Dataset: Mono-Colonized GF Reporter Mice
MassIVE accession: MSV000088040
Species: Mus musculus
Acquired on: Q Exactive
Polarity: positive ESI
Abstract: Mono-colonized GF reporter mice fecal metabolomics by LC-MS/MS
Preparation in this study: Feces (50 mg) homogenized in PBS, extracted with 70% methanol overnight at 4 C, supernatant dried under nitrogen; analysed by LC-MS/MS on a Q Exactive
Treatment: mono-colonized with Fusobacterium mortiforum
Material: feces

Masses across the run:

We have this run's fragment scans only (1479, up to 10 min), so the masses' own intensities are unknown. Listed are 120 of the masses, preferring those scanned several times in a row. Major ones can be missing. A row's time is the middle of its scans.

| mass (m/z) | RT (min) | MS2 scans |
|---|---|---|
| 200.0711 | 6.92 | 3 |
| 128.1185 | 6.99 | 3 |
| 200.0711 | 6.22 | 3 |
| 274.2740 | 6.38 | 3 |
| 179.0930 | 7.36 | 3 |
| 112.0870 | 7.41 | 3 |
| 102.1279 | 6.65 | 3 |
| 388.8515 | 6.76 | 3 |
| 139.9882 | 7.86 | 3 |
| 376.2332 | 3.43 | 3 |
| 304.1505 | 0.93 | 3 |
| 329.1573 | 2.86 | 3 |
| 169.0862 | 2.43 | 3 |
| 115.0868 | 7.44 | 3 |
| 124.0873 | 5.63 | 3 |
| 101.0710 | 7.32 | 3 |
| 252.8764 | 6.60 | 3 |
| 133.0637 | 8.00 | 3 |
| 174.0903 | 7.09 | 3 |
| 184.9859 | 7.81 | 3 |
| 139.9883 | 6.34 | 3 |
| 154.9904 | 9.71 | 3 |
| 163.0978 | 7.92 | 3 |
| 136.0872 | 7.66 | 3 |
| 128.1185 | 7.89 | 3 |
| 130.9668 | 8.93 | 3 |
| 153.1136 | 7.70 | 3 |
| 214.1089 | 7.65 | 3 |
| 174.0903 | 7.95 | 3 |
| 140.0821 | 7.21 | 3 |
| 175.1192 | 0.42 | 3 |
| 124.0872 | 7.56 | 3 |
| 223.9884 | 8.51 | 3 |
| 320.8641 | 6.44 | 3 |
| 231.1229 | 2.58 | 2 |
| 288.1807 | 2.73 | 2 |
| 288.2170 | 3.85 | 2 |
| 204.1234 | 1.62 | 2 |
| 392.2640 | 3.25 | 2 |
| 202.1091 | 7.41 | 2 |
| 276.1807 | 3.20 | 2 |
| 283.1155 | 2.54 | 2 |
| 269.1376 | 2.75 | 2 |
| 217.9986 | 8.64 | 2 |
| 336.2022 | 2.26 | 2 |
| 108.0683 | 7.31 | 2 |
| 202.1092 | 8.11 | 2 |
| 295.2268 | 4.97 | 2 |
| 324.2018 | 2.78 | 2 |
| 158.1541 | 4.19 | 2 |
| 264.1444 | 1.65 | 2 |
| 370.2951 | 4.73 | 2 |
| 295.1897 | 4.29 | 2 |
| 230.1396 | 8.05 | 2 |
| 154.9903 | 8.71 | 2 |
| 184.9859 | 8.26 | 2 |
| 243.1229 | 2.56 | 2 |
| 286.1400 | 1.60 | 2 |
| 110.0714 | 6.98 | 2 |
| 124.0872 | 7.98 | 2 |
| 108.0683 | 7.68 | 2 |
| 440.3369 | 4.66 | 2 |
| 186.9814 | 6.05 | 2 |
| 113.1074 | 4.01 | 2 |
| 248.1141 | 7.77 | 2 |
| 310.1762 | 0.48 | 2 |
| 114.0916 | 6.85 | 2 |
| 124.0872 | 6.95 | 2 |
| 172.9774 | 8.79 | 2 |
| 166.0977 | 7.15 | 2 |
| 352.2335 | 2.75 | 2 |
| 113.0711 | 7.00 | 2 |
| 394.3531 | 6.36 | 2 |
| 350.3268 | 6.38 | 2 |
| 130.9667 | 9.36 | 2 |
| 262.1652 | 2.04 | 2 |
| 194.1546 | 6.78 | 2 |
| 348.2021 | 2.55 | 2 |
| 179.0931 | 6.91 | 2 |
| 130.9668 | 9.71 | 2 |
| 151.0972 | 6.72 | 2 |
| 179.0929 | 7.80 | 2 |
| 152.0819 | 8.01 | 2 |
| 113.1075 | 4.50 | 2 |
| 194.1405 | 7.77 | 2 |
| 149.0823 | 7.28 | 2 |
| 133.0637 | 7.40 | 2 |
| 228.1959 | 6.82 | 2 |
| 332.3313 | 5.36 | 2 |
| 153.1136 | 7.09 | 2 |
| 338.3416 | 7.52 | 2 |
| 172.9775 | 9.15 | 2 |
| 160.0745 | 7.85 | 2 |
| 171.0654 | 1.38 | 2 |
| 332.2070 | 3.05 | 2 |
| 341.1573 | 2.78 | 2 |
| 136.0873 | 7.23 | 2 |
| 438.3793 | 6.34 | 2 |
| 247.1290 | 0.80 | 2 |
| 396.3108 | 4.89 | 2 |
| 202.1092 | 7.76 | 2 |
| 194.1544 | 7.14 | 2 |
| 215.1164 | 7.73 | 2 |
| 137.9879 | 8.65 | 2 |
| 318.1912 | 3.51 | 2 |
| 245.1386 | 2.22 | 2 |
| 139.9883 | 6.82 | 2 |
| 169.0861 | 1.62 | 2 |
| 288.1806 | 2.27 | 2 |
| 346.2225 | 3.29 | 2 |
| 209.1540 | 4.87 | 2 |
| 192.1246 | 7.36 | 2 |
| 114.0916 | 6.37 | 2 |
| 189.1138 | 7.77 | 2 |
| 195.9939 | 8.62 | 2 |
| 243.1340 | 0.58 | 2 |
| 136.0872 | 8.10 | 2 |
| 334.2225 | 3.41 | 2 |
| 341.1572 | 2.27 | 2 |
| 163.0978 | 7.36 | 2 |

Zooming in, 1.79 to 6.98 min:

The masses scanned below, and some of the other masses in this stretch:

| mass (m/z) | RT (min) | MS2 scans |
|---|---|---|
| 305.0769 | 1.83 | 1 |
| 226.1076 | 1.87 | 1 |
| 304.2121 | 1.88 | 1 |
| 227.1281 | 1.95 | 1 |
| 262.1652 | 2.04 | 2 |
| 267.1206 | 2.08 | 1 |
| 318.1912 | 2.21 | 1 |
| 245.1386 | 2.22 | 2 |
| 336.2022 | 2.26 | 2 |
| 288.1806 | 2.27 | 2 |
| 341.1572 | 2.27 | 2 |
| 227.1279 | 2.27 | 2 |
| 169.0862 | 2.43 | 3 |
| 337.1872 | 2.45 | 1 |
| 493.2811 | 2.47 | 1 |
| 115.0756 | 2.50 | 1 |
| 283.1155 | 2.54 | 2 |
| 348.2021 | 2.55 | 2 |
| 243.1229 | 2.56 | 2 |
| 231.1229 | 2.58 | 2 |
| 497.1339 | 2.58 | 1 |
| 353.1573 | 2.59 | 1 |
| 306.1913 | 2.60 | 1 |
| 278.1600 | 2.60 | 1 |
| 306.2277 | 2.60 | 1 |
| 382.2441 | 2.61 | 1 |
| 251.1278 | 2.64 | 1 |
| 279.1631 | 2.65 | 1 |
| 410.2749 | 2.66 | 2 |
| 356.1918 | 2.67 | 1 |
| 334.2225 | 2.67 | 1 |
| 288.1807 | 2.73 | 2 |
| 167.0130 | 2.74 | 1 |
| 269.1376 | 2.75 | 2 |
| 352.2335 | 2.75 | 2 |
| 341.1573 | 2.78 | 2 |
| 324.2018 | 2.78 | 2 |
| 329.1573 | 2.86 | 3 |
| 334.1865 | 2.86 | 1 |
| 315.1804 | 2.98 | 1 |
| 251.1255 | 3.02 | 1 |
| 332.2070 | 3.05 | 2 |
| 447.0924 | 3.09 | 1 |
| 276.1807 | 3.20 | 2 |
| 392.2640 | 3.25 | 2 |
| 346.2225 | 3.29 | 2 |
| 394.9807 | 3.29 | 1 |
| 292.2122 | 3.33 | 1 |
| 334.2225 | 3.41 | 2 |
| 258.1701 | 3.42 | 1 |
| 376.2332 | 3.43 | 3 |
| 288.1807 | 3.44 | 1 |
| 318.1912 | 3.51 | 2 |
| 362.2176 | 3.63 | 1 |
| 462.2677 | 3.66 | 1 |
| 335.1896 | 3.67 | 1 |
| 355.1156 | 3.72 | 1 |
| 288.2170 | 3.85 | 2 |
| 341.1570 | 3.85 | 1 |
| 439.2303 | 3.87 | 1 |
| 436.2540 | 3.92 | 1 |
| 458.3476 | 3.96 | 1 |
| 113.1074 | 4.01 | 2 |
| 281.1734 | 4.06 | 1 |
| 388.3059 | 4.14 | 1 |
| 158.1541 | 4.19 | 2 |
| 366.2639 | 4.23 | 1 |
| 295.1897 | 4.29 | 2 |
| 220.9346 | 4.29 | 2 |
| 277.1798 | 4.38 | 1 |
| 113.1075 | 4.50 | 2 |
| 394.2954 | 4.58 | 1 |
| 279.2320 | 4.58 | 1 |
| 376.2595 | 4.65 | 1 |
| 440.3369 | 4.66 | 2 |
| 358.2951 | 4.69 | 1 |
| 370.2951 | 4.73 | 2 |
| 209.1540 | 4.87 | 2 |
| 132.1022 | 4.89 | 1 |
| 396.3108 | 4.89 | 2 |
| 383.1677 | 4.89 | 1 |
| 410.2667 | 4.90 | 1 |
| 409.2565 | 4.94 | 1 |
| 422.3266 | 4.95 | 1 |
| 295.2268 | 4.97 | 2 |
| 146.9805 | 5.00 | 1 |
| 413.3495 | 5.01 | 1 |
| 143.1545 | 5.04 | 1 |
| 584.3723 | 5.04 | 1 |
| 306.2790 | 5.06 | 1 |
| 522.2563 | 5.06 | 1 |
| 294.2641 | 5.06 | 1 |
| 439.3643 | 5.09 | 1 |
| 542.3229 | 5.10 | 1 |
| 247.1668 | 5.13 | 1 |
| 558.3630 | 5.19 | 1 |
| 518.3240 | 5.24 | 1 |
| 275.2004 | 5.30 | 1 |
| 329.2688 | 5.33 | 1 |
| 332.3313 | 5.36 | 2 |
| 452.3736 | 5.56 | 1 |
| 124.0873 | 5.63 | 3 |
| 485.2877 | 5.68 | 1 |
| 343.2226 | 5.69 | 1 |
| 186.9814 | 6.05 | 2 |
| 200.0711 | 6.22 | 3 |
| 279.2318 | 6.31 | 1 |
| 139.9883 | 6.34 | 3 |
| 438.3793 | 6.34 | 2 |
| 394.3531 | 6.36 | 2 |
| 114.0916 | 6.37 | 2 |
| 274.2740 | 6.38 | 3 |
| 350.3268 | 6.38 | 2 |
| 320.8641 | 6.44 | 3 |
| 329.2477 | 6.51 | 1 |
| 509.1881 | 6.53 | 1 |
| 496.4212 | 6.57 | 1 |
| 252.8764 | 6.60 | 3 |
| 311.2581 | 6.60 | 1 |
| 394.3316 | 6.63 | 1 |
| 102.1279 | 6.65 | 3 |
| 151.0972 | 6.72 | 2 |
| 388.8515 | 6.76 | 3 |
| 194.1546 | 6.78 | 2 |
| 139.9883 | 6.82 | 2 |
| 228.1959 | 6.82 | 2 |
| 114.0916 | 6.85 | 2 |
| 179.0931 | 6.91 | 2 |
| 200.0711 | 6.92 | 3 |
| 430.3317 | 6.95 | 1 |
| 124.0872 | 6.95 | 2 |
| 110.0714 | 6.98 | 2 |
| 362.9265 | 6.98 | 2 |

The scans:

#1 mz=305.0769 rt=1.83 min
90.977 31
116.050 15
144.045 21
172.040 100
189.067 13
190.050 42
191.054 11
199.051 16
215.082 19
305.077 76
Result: Ion C14H13N2O6+, likely [M+H]+ of C14H12N2O6; structure open. (p = 0.96). Likely class: Carboxylic acids and derivatives.
Ranked candidates for C14H12N2O6 [M+H]+:
- 30% 2-(2-oxo-1,2-dihydroquinoline-4-carboxamido)succinic acid, O=C(O)CC(NC(=O)c1cc(O)nc2ccccc12)C(=O)O
- 70% not listed
Peak assignments:
- 305.077 precursor
- 215.082 C12H11N2O2+ loss of C2H2O4
- 199.051 C11H7N2O2+
- 190.050 C10H8NO3+
- 189.067 C10H9N2O2+
- 172.040 C10H6NO2+
- 144.045 C9H6NO+
- 116.050 C8H6N+

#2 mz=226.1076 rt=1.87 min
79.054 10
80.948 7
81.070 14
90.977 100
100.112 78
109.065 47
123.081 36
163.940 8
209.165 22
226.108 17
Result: Tentative composition C11H16NO4+.

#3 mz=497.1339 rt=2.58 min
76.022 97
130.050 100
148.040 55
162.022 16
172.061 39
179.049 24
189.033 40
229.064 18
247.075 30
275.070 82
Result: Ion C20H25N4O9S+, likely [M+H]+ of C20H24N4O9S; structure open. (p = 0.80). Likely class: Carboxylic acids and derivatives.
Peak assignments:
- 275.070 C10H15N2O5S+
- 172.061 C7H10NO4+
- 162.022 C5H8NO3S+
- 148.040 C8H6NO2+
- 130.050 C5H8NO3+
- 76.022 C2H6NS+

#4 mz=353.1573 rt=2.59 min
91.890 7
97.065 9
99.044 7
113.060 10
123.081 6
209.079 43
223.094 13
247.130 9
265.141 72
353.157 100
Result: Tentative composition C16H26NaO7+. (p = 0.51).
Peak assignments:
- 353.157 precursor
- 265.141 C13H22NaO4+ loss of C3H4O3
- 247.130 C13H20NaO3+
- 223.094 C10H16NaO4+
- 209.079 C9H14NaO4+
- 123.081 C8H11O+
- 113.060 C6H9O2+
- 99.044 C5H7O2+
- 97.065 C6H9O+

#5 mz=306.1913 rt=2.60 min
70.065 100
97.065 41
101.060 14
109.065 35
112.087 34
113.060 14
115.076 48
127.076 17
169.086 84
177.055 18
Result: Tentative composition C14H28NO6+. This scan alone may not settle the call. (p = 0.82).
Peak assignments:
- 127.076 C7H11O2+
- 115.076 C6H11O2+
- 113.060 C6H9O2+
- 109.065 C7H9O+
- 101.060 C5H9O2+
- 97.065 C6H9O+
- 70.065 C4H8N+

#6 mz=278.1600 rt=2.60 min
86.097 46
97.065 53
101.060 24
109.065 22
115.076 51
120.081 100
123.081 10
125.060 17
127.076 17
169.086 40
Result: Ion formula C12H24NO6+; adduct and structure open. This scan alone may not settle the call. (p = 0.97).
Peak assignments:
- 169.086 C9H13O3+
- 127.076 C7H11O2+
- 125.060 C7H9O2+
- 123.081 C8H11O+
- 115.076 C6H11O2+
- 109.065 C7H9O+
- 101.060 C5H9O2+
- 97.065 C6H9O+

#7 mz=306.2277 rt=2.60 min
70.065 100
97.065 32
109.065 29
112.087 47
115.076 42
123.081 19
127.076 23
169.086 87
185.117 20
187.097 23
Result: Tentative composition C15H32NO5+. (p = 0.53).
Peak assignments:
- 127.076 C7H11O2+
- 123.081 C8H11O+
- 115.076 C6H11O2+
- 109.065 C7H9O+
- 97.065 C6H9O+

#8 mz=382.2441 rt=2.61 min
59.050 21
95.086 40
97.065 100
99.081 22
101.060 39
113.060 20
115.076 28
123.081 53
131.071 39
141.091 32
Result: Ion C17H36NO8+, likely [M+NH4]+ of C17H32O8; structure open. (p = 0.77).
Peak assignments:
- 141.091 C8H13O2+
- 131.071 C6H11O3+
- 123.081 C8H11O+
- 115.076 C6H11O2+
- 113.060 C6H9O2+
- 101.060 C5H9O2+
- 99.081 C6H11O+
- 97.065 C6H9O+
- 95.086 C7H11+
- 59.050 C3H7O+

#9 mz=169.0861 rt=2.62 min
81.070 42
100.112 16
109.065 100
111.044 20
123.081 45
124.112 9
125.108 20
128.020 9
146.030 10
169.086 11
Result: Ion C9H13O3+, likely [M+H]+ of C9H12O3; structure open. (p = 0.82).
Ranked candidates for C9H12O3 [M+H]+:
- 9% 3-methyl-2-(3-oxobutyl)-2H-furan-5-one, CC(=O)CCC1OC(=O)C=C1C
- 5% 3,5-dimethyl-5-(2-oxopropyl)furan-2-one, CC(=O)CC1(C)C=C(C)C(=O)O1
- 4% CC(=O)CCC1=C(C)COC1=O (in silico)
- 82% not listed
Peak assignments:
- 169.086 precursor
- 123.081 C8H11O+ loss of CH2O2
- 111.044 C6H7O2+ loss of C3H6O
- 109.065 C7H9O+ loss of C2H4O2
- 81.070 C6H9+ loss of C3H4O3

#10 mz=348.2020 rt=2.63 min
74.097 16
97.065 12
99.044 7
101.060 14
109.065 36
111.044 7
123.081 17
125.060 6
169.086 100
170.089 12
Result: Ion C16H30NO7+, likely [M+NH4]+ of C16H26O7; structure open. (p = 0.77).
Peak assignments:
- 169.086 C9H13O3+
- 125.060 C7H9O2+
- 123.081 C8H11O+
- 111.044 C6H7O2+
- 109.065 C7H9O+
- 101.060 C5H9O2+
- 99.044 C5H7O2+
- 97.065 C6H9O+

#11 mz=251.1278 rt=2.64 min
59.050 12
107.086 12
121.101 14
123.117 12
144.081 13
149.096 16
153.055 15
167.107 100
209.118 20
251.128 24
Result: Mass differences fit C2H2O to 209.118. Low-mass fragments fit 153.055 C8H9O3+, 149.096 C10H13O+, 144.081 C10H10N+, 123.117 C9H15+, 121.101 C9H13+, 107.086 C8H11+, 59.050 C3H7O+.

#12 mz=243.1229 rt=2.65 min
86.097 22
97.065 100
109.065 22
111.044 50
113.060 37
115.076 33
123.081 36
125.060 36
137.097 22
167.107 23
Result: Mass differences fit C6H10O4 to 97.065. Low-mass fragments fit 137.097 C9H13O+, 125.060 C7H9O2+, 123.081 C8H11O+, 115.076 C6H11O2+, 113.060 C6H9O2+, 111.044 C6H7O2+, 109.065 C7H9O+, 97.065 C6H9O+, 86.097 C5H12N+.

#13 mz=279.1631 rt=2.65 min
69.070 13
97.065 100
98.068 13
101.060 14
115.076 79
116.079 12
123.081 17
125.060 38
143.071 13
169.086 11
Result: Ion C12H24NO6+, likely [M+NH4]+ of C12H20O6; structure open. What was isolated is the M+1 isotope of that ion. (p = 0.71)

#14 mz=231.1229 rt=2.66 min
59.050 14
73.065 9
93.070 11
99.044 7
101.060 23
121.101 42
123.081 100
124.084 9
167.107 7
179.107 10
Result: Tentative composition C11H19O5+. (p = 0.62).
Peak assignments:
- 167.107 C10H15O2+ loss of CH2O2 + H2O
- 123.081 C8H11O+
- 121.101 C9H13+
- 101.060 C5H9O2+
- 99.044 C5H7O2+
- 93.070 C7H9+
- 73.065 C4H9O+
- 59.050 C3H7O+

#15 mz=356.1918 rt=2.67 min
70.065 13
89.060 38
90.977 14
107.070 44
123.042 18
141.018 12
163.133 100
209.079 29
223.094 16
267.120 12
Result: Ion C14H30NO9+, likely [M+NH4]+ of C14H26O9; structure open. This ion alone may not settle the call. (p = 0.73).
Peak assignments:
- 163.133 C8H19O3+
- 141.018 C6H5O4+
- 107.070 C4H11O3+
- 89.060 C4H9O2+

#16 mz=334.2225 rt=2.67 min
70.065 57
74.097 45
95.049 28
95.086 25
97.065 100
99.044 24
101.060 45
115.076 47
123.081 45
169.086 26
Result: Tentative composition C16H32NO6+. (p = 0.80).
Peak assignments:
- 169.086 C9H13O3+
- 123.081 C8H11O+
- 115.076 C6H11O2+
- 101.060 C5H9O2+
- 99.044 C5H7O2+
- 97.065 C6H9O+
- 95.086 C7H11+
- 95.049 C6H7O+

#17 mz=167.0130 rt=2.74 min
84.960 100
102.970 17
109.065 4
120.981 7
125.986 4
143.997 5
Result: Reads as inorganic or metal-containing ion. (p = 0.80)

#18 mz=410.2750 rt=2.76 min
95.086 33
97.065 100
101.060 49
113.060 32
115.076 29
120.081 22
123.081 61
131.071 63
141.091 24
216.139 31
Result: Tentative composition C19H40NO8+. (p = 0.82).
Peak assignments:
- 216.139 C14H18NO+
- 141.091 C8H13O2+
- 131.071 C6H11O3+
- 123.081 C8H11O+
- 115.076 C6H11O2+
- 113.060 C6H9O2+
- 101.060 C5H9O2+
- 97.065 C6H9O+
- 95.086 C7H11+

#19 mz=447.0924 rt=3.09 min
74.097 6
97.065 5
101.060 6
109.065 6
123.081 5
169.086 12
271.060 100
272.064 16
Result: Ion C21H19O11+, likely [M+H]+ of C21H18O11; structure open. (p = 0.96). Likely class: Flavonoids.
Ranked candidates for C21H18O11 [M+H]+:
- 7% apigenin-7-O-glucuronide, O=C(O)C1OC(Oc2cc(O)c3c(=O)cc(-c4ccc(O)cc4)oc3c2)C(O)C(O)C1O
- 3% O=C(O)C1OC(Oc2ccc(-c3cc(=O)c4c(O)cc(O)cc4o3)cc2)C(O)C(O)C1O
- 90% not listed
Peak assignments:
- 271.060 C15H11O5+
- 169.086 C9H13O3+
- 123.081 C8H11O+
- 109.065 C7H9O+
- 101.060 C5H9O2+
- 97.065 C6H9O+

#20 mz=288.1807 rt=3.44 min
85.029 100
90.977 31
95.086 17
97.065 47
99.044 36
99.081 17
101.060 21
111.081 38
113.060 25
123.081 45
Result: Lipid: CAR 7:1;O (C14H25NO5, [M+H]+).
Peak assignments:
- 123.081 C8H11O+
- 113.060 C6H9O2+
- 111.081 C7H11O+
- 101.060 C5H9O2+
- 99.081 C6H11O+
- 99.044 C5H7O2+
- 97.065 C6H9O+
- 95.086 C7H11+
- 85.029 C4H5O2+

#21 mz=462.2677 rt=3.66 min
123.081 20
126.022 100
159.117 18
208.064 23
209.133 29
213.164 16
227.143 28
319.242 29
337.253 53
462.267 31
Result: Tentative composition C26H40NO4S+. May be an in-source fragment. (p = 0.64).
Peak assignments:
- 462.267 precursor
- 337.253 C24H33O+
- 319.242 C24H31+
- 227.143 C16H19O+
- 213.164 C16H21+
- 209.133 C16H17+
- 208.064 C7H14NO4S+
- 159.117 C12H15+
- 126.022 C2H8NO3S+
- 123.081 C8H11O+

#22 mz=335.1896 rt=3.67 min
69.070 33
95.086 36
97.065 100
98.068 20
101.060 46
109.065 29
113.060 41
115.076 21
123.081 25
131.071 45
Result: Low-mass fragments fit 131.071 C6H11O3+, 123.081 C8H11O+, 115.076 C6H11O2+, 113.060 C6H9O2+, 109.065 C7H9O+, 101.060 C5H9O2+, 97.065 C6H9O+, 95.086 C7H11+, 69.070 C5H9+.

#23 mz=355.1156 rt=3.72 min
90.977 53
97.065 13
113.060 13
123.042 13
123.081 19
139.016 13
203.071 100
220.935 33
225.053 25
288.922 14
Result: Tentative composition C18H20NaO6+. (p = 0.80).
Peak assignments:
- 225.053 C12H10NaO3+
- 203.071 C12H11O3+
- 123.081 C8H11O+
- 123.042 C5H8NaO2+
- 113.060 C6H9O2+
- 97.065 C6H9O+

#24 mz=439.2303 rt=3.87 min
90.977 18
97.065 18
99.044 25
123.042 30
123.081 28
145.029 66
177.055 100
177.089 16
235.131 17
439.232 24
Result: Tentative composition C21H36NaO8+. (p = 0.53).
Peak assignments:
- 439.232 precursor
- 235.131 C12H20NaO3+
- 177.089 C9H14NaO2+
- 177.055 C10H9O3+
- 145.029 C9H5O2+
- 123.081 C8H11O+
- 123.042 C5H8NaO2+
- 99.044 C5H7O2+
- 97.065 C6H9O+

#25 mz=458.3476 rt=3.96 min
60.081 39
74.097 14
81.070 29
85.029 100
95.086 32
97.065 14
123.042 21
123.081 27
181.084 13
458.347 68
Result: CAR 18:1;O2, C25H47NO6, [M+H]+; acylcarnitine by its class-specific fragments.
Peak assignments:
- 458.347 precursor
- 123.081 C8H11O+
- 97.065 C6H9O+
- 95.086 C7H11+
- 85.029 C4H5O2+
- 81.070 C6H9+
- 74.097 C4H12N+
- 60.081 C3H10N+

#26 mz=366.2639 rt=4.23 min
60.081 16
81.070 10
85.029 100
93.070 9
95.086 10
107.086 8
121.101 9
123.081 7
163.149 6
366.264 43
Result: Fragments are those of a acylcarnitine. Mass fits CAR 14:3, C21H35NO4, as [M+H]+.
Peak assignments:
- 366.264 precursor
- 163.149 C12H19+
- 123.081 C8H11O+
- 121.101 C9H13+
- 107.086 C8H11+
- 95.086 C7H11+
- 93.070 C7H9+
- 85.029 C4H5O2+
- 81.070 C6H9+
- 60.081 C3H10N+

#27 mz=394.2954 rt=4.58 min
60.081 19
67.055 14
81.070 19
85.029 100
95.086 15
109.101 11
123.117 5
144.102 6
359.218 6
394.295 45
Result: Lipid: CAR 16:3 (C23H39NO4, [M+H]+).
Peak assignments:
- 394.295 precursor
- 144.102 C7H14NO2+
- 123.117 C9H15+
- 109.101 C8H13+
- 95.086 C7H11+
- 85.029 C4H5O2+
- 81.070 C6H9+
- 67.055 C5H7+
- 60.081 C3H10N+

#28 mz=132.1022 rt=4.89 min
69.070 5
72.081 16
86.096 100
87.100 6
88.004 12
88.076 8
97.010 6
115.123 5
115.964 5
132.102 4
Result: [M+H]+ of C6H13NO2; a weak lead is Leucine, CC(C)CC(N)C(=O)O or something close to it. (p = 0.68). Likely class: Carboxylic acids and derivatives.
Peak assignments:
- 132.102 precursor
- 88.076 C4H10NO+ loss of C2H4O
- 86.096 C5H12N+ loss of CH2O2
- 72.081 C4H10N+ loss of C2H4O2
- 69.070 C5H9+ loss of CH5NO2

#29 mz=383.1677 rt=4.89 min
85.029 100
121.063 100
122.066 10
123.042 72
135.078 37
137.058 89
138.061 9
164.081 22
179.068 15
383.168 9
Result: Ion C17H28NaO8+, likely [M+Na]+ of C17H28O8; structure open. This scan alone may not settle the call. (p = 0.82).
Peak assignments:
- 383.168 precursor
- 179.068 C8H12NaO3+
- 137.058 C6H10NaO2+
- 135.078 C7H12NaO+
- 123.042 C5H8NaO2+
- 121.063 C6H10NaO+
- 85.029 C4H5O2+

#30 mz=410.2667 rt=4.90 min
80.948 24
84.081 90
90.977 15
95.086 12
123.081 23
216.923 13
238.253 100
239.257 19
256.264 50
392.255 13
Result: Tentatively the lipid LPE O-14:1 (C19H40NO6P, [M+H]+). (p = 0.51).
Peak assignments:
- 392.255 C19H39NO5P+ loss of H2O
- 256.264 C16H34NO+
- 238.253 C16H32N+
- 123.081 C8H11O+
- 95.086 C7H11+
- 84.081 C5H10N+

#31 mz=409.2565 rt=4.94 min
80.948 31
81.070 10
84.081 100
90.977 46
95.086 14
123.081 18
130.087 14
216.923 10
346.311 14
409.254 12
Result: Low-mass fragments fit 130.087 C6H12NO2+, 123.081 C8H11O+, 95.086 C7H11+, 84.081 C5H10N+, 81.070 C6H9+.

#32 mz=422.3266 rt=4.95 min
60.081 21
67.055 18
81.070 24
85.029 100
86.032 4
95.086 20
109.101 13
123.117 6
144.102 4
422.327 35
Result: Fragments are those of a acylcarnitine. Mass fits CAR 18:3, C25H43NO4, as [M+H]+. The chain is known only by its carbons and double bonds.
Peak assignments:
- 422.327 precursor
- 144.102 C7H14NO2+
- 123.117 C9H15+
- 109.101 C8H13+
- 95.086 C7H11+
- 85.029 C4H5O2+
- 81.070 C6H9+
- 67.055 C5H7+
- 60.081 C3H10N+

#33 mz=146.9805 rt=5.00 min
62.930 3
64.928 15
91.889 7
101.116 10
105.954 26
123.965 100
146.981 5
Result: Reads as inorganic or metal-containing ion. (p = 0.80)

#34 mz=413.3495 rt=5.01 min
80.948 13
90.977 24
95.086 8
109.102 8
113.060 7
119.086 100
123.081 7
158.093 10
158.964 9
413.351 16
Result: Tentative composition C22H45N4O3+. This scan alone may not settle the call. (p = 0.67).
Ranked candidates for C22H44N4O3 [M+H]+:
- 11% C16:0 N-Acyl Arginine, CCCCCCCCCCCCCCCC(=O)NC(CCCN=C(N)N)C(=O)O
- 89% not listed
Peak assignments:
- 413.351 precursor
- 158.093 C6H12N3O2+
- 123.081 C8H11O+
- 119.086 C9H11+
- 113.060 C6H9O2+
- 109.102 C8H13+
- 95.086 C7H11+

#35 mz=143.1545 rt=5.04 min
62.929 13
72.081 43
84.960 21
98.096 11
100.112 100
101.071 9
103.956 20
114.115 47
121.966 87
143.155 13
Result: Ion C8H19N2+, likely [M+H]+ of C8H18N2; structure open. (p = 0.80).
Peak assignments:
- 143.155 precursor
- 100.112 C6H14N+ loss of C2H5N
- 98.096 C6H12N+ loss of C2H7N
- 72.081 C4H10N+ loss of C4H9N

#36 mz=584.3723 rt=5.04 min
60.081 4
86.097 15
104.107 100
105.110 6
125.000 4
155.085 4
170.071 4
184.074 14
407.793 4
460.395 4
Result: Tentative composition C31H55NO7P+. (p = 0.78).
Peak assignments:
- 184.074 C5H15NO4P+
- 155.085 C12H11+
- 125.000 C2H6O4P+
- 104.107 C5H14NO+
- 86.097 C5H12N+
- 60.081 C3H10N+

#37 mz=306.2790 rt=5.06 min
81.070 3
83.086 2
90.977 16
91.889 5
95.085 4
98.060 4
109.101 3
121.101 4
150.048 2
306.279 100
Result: Tentative composition C20H36NO+.

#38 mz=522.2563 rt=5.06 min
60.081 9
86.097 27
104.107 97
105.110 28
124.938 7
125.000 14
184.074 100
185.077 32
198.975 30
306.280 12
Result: Low-mass fragments fit 104.107 C5H14NO+, 86.097 C5H12N+, 60.081 C3H10N+.

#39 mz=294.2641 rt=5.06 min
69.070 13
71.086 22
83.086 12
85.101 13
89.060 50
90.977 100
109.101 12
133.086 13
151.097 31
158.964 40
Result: Ion C15H36NO4+, likely [M+NH4]+ of C15H32O4; structure open. (p = 0.93). Likely class: Organooxygen compounds.
Ranked candidates for C15H32O4 [M+NH4]+:
- 49% 2-[2-(2-nonoxyethoxy)ethoxy]ethanol, CCCCCCCCCOCCOCCOCCO
- 4% 2-[2-[2-(7-methyloctoxy)ethoxy]ethoxy]ethanol, CC(C)CCCCCCOCCOCCOCCO
- 4% 2-[2-[2-(6-methyloctoxy)ethoxy]ethoxy]ethanol, CCC(C)CCCCCOCCOCCOCCO
- 43% not listed
Peak assignments:
- 151.097 C6H15O4+
- 109.101 C8H13+
- 85.101 C6H13+
- 83.086 C6H11+
- 71.086 C5H11+
- 69.070 C5H9+

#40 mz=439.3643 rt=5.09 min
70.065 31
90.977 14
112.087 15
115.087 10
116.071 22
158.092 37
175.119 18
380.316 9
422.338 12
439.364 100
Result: Tentatively the lipid FA 18:1 amide of arginine (C24H46N4O3, [M+H]+). (p = 0.52).
Peak assignments:
- 439.364 precursor
- 422.338 C24H44N3O3+ loss of NH3
- 380.316 C23H42NO3+ loss of CH5N3
- 175.119 C6H15N4O2+
- 158.092 C6H12N3O2+
- 116.071 C5H10NO2+
- 115.087 C5H11N2O+
- 112.087 C5H10N3+
- 70.065 C4H8N+

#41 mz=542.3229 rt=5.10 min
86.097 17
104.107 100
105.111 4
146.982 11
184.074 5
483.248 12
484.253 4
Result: Ion C26H50NNaO7P+, likely [M+Na]+ of C26H50NO7P; structure open. (p = 0.96).
Peak assignments:
- 483.248 C23H41NaO7P+ loss of C3H9N
- 146.982 C2H5NaO4P+
- 104.107 C5H14NO+
- 86.097 C5H12N+

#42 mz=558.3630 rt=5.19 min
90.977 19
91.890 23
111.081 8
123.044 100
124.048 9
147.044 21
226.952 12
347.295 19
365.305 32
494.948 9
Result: Ion C29H52NO9+, likely [M+NH4]+ of C29H48O9; structure open. (p = 0.93).
Peak assignments:
- 365.305 C23H41O3+
- 347.295 C23H39O2+
- 147.044 C9H7O2+
- 123.044 C7H7O2+
- 111.081 C7H11O+

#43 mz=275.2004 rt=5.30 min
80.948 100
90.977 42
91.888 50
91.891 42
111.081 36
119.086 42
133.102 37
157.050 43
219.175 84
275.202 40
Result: Ion formula C18H27O2+; adduct and structure open. May be an in-source fragment.

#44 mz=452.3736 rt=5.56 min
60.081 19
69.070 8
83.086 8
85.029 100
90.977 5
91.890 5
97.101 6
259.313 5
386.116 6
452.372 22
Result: Ion formula C27H50NO4+; adduct and structure open. (p = 1.00). Likely class: Fatty Acyls.
Peak assignments:
- 452.372 precursor
- 97.101 C7H13+
- 85.029 C4H5O2+
- 83.086 C6H11+
- 69.070 C5H9+
- 60.081 C3H10N+

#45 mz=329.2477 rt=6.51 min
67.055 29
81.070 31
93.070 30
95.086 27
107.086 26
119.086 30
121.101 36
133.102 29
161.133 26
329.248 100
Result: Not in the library, but it fragments like 2-Androstenone (CC12CCC3C(CCC4CC=CCC43C)C1CCC2=O) offset by +56.0262 = +C3H4O. So [M+H]+ of C22H32O2. Treat the relationship as a lead only.
Peak assignments:
- 329.248 precursor
- 161.133 C12H17+
- 133.102 C10H13+
- 121.101 C9H13+
- 119.086 C9H11+
- 107.086 C8H11+
- 95.086 C7H11+
- 93.070 C7H9+
- 81.070 C6H9+
- 67.055 C5H7+

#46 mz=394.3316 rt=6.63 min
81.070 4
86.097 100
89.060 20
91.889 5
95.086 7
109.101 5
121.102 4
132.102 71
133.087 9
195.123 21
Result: Ion C24H44NO3+, likely [M+H]+ of C24H43NO3; structure open. (p = 0.94). Likely class: Carboxylic acids and derivatives.
Peak assignments:
- 132.102 C6H14NO2+
- 109.101 C8H13+
- 95.086 C7H11+
- 86.097 C5H12N+
- 81.070 C6H9+

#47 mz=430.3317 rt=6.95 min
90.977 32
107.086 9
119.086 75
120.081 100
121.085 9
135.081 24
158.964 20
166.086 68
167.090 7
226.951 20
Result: Ion C27H44NO3+, likely [M+H]+ of C27H43NO3; structure open. (p = 0.93). Likely class: Carboxylic acids and derivatives.
Peak assignments:
- 166.086 C9H12NO2+
- 135.081 C9H11O+
- 120.081 C8H10N+
- 119.086 C9H11+
- 107.086 C8H11+

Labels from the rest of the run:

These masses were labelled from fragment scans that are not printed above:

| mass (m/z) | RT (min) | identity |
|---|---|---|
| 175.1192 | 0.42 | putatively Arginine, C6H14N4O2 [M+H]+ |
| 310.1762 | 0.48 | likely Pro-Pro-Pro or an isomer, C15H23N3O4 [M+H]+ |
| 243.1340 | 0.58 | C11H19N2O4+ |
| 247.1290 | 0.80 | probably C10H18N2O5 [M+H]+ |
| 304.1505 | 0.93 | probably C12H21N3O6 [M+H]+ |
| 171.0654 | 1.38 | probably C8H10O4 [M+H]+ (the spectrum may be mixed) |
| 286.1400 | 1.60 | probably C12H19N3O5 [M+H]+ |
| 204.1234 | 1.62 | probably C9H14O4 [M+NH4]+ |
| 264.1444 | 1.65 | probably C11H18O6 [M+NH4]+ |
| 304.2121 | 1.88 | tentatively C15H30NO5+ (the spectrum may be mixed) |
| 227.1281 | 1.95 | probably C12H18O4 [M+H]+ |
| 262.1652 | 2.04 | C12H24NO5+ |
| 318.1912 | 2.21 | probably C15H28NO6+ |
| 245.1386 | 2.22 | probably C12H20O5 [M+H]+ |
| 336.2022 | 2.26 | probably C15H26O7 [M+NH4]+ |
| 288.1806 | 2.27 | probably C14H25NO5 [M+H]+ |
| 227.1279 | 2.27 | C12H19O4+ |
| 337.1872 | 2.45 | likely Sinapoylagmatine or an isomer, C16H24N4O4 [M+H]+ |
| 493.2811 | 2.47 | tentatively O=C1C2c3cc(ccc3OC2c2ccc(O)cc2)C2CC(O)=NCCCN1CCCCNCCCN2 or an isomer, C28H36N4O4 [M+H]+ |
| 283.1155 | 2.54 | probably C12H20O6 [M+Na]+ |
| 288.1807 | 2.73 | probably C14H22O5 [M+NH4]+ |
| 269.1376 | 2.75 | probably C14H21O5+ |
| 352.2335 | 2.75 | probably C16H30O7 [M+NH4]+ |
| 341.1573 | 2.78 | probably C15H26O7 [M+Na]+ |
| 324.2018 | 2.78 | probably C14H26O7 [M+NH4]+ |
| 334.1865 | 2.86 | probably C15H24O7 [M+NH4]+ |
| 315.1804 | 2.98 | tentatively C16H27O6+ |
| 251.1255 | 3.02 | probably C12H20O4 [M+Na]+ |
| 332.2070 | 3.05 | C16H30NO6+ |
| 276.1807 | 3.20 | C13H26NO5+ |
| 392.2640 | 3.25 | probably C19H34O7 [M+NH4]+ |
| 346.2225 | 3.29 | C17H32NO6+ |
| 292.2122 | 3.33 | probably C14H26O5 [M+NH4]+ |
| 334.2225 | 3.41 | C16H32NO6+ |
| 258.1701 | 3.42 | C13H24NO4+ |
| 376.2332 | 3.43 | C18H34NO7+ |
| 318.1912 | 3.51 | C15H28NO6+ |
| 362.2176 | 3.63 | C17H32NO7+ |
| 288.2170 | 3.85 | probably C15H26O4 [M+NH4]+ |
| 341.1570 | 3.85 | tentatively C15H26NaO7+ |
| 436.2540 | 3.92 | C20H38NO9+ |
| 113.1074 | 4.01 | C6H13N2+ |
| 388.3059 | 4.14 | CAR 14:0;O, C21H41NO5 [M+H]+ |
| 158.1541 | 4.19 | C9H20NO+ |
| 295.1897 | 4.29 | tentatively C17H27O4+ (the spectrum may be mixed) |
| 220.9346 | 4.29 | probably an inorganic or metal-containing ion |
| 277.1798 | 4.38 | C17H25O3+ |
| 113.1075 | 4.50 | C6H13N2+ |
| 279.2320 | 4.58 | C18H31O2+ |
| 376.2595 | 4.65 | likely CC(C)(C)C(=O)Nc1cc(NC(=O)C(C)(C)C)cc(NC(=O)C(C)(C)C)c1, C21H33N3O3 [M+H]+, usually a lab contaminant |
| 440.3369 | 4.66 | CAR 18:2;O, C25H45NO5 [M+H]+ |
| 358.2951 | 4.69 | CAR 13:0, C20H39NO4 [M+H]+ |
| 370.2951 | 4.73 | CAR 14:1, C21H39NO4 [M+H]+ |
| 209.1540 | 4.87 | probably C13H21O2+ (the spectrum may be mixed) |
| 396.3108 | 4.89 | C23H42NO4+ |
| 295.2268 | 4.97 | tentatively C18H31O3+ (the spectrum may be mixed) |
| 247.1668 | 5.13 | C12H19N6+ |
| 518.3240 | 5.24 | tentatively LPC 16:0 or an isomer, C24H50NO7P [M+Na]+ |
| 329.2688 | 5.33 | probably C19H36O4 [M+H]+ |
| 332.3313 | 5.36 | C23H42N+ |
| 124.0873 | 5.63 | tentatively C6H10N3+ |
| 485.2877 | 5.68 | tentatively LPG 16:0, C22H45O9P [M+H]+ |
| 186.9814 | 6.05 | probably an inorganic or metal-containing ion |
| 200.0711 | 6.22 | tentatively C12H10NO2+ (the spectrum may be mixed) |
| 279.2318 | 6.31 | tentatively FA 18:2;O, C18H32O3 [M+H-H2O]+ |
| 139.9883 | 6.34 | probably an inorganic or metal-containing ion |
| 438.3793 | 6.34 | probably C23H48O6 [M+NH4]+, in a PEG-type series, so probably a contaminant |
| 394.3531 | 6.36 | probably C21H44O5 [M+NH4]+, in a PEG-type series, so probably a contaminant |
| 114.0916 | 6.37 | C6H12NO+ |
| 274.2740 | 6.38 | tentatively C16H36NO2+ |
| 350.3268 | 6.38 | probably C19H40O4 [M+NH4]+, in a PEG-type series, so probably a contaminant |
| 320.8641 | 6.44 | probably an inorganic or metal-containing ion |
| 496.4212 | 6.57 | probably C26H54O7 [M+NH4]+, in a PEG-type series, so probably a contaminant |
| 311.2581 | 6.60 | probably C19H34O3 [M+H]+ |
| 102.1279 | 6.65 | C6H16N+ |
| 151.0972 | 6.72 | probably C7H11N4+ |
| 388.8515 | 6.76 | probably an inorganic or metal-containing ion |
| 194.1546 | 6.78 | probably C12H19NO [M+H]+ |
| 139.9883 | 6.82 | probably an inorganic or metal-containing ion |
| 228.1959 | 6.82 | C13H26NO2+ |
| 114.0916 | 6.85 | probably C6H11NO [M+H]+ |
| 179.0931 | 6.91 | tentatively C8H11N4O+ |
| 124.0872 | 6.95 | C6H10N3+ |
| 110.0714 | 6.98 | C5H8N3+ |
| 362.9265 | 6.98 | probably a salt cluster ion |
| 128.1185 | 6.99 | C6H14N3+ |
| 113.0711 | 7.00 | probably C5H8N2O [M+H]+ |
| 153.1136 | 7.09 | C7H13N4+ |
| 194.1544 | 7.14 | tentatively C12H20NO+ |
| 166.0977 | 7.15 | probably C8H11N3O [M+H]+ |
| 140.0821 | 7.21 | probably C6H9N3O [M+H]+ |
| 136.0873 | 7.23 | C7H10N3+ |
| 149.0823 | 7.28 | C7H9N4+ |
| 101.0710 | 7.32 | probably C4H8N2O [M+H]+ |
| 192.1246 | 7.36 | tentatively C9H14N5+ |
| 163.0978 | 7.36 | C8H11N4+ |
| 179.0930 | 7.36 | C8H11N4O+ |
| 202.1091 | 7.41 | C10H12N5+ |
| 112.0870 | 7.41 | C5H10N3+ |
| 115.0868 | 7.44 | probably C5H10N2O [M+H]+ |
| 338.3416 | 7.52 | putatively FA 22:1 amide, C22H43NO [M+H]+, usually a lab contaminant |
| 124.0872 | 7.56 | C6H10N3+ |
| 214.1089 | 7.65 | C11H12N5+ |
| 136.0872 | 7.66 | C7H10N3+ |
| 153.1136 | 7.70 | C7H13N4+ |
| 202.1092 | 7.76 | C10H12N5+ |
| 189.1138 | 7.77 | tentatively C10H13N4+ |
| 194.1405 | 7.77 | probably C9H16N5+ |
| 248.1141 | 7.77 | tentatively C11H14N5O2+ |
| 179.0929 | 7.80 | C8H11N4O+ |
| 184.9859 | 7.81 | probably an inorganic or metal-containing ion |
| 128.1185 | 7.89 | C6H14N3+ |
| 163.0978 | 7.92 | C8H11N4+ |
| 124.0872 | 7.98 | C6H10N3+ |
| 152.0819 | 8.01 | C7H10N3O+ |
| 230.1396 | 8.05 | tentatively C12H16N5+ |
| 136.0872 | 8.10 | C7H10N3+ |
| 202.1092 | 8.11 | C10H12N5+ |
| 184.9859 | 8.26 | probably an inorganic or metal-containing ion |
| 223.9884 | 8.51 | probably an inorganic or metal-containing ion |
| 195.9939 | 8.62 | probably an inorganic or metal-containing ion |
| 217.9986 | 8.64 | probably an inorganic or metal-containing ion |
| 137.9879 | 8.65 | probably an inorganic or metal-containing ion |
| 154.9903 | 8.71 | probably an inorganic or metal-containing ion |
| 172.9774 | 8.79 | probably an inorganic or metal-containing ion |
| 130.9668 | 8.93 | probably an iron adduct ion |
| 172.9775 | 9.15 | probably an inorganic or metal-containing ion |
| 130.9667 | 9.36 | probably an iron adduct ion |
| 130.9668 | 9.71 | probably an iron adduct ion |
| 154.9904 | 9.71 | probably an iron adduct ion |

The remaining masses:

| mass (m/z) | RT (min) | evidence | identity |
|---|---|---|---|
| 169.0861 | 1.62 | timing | probably [M+H-H2O]+ of the molecule that gives 204.1234 (C9H14O4) |
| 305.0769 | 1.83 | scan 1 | probably C14H12N2O6 [M+H]+ |
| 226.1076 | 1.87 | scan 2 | tentatively C11H16NO4+ |
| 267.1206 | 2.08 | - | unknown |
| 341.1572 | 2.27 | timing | probably [M+Na]+ of the molecule that gives 336.2022 (C15H26O7) |
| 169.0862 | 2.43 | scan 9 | probably C9H12O3 [M+H]+ |
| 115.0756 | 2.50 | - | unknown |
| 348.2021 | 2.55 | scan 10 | probably C16H26O7 [M+NH4]+ |
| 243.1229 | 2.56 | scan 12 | unknown |
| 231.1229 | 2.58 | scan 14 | tentatively C11H19O5+ |
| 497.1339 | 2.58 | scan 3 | probably C20H24N4O9S [M+H]+ |
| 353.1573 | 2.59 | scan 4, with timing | probably [M+Na]+ of the molecule that gives 348.2021 (C16H26O7) |
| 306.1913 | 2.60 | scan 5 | tentatively C14H28NO6+, in a PEG-type series, so probably a contaminant |
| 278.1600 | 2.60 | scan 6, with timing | probably [M+NH4]+ of the molecule that gives 283.1155 (C12H20O6) |
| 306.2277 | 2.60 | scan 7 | tentatively C15H32NO5+ |
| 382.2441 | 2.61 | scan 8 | probably C17H32O8 [M+NH4]+ |
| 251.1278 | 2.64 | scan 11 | unknown |
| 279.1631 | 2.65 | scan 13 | perhaps an isotope peak of C12H24NO6+ |
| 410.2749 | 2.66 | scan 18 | tentatively C19H40NO8+ |
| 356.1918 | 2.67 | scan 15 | probably C14H26O9 [M+NH4]+ |
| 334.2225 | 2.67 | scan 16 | tentatively C16H32NO6+ |
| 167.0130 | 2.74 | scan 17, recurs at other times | probably an inorganic or metal-containing ion (perhaps background, or a peak's tail) |
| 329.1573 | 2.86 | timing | probably [M+Na]+ of the molecule that gives 324.2018 (C14H26O7) |
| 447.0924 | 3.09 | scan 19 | probably C21H18O11 [M+H]+ |
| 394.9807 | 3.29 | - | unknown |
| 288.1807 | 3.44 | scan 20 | CAR 7:1;O, C14H25NO5 [M+H]+ |
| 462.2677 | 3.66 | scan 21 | tentatively C26H40NO4S+ |
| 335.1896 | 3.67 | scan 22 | unknown |
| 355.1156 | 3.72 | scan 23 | tentatively C18H20NaO6+ |
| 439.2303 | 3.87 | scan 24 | tentatively C21H36NaO8+ |
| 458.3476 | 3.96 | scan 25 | CAR 18:1;O2, C25H47NO6 [M+H]+ |
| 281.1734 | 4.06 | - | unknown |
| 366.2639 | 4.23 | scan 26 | CAR 14:3, C21H35NO4 [M+H]+ |
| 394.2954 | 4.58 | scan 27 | CAR 16:3, C23H39NO4 [M+H]+ |
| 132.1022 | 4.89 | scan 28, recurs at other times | tentatively Leucine or an isomer, C6H13NO2 [M+H]+ (perhaps background, or a peak's tail) |
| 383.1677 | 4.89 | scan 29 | probably C17H28O8 [M+Na]+ |
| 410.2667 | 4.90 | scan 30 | tentatively LPE O-14:1, C19H40NO6P [M+H]+ |
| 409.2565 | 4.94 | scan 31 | unknown |
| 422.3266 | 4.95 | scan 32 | CAR 18:3, C25H43NO4 [M+H]+ |
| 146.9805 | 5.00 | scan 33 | probably an inorganic or metal-containing ion |
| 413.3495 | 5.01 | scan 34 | tentatively C22H45N4O3+ |
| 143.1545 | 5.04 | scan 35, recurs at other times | probably C8H18N2 [M+H]+ (perhaps background, or a peak's tail) |
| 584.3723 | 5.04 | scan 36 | tentatively C31H55NO7P+ |
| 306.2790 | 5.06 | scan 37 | tentatively C20H36NO+ |
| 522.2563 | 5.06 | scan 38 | unknown |
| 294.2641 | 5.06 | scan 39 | probably C15H32O4 [M+NH4]+ |
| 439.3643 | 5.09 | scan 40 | tentatively FA 18:1 amide of arginine, C24H46N4O3 [M+H]+ |
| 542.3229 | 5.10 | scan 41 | probably C26H50NO7P [M+Na]+ |
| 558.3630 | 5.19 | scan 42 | probably C29H48O9 [M+NH4]+ |
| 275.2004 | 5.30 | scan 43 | probably C18H27O2+ |
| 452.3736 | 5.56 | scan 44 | C27H50NO4+ |
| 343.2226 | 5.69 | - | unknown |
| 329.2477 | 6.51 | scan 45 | probably C22H32O2 [M+H]+ |
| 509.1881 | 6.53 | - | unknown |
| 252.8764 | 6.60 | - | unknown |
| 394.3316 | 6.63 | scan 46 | probably C24H43NO3 [M+H]+ |
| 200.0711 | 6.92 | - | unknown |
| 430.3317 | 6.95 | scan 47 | probably C27H43NO3 [M+H]+ |
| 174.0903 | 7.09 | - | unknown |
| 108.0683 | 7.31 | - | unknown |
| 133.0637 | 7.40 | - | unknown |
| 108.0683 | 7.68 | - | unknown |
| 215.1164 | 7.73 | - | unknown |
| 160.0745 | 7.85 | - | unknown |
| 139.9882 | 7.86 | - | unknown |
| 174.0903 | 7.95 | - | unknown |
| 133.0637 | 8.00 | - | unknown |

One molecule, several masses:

- At 1.62 min, 2 masses probably come from one molecule, C9H14O4: 204.1234 [M+NH4]+ and 169.0861 [M+H-H2O]+.
- At 2.26 min, 2 masses probably come from one molecule, C15H26O7: 336.2022 [M+NH4]+ and 341.1572 [M+Na]+.
- At 2.54 min, 2 masses probably come from one molecule, C12H20O6: 283.1155 [M+Na]+ and 278.1600 [M+NH4]+.
- At 2.55 min, 2 masses probably come from one molecule, C16H26O7: 348.2021 [M+NH4]+ and 353.1573 [M+Na]+.
- At 2.78 min, 2 masses probably come from one molecule, C14H26O7: 324.2018 [M+NH4]+ and 329.1573 [M+Na]+.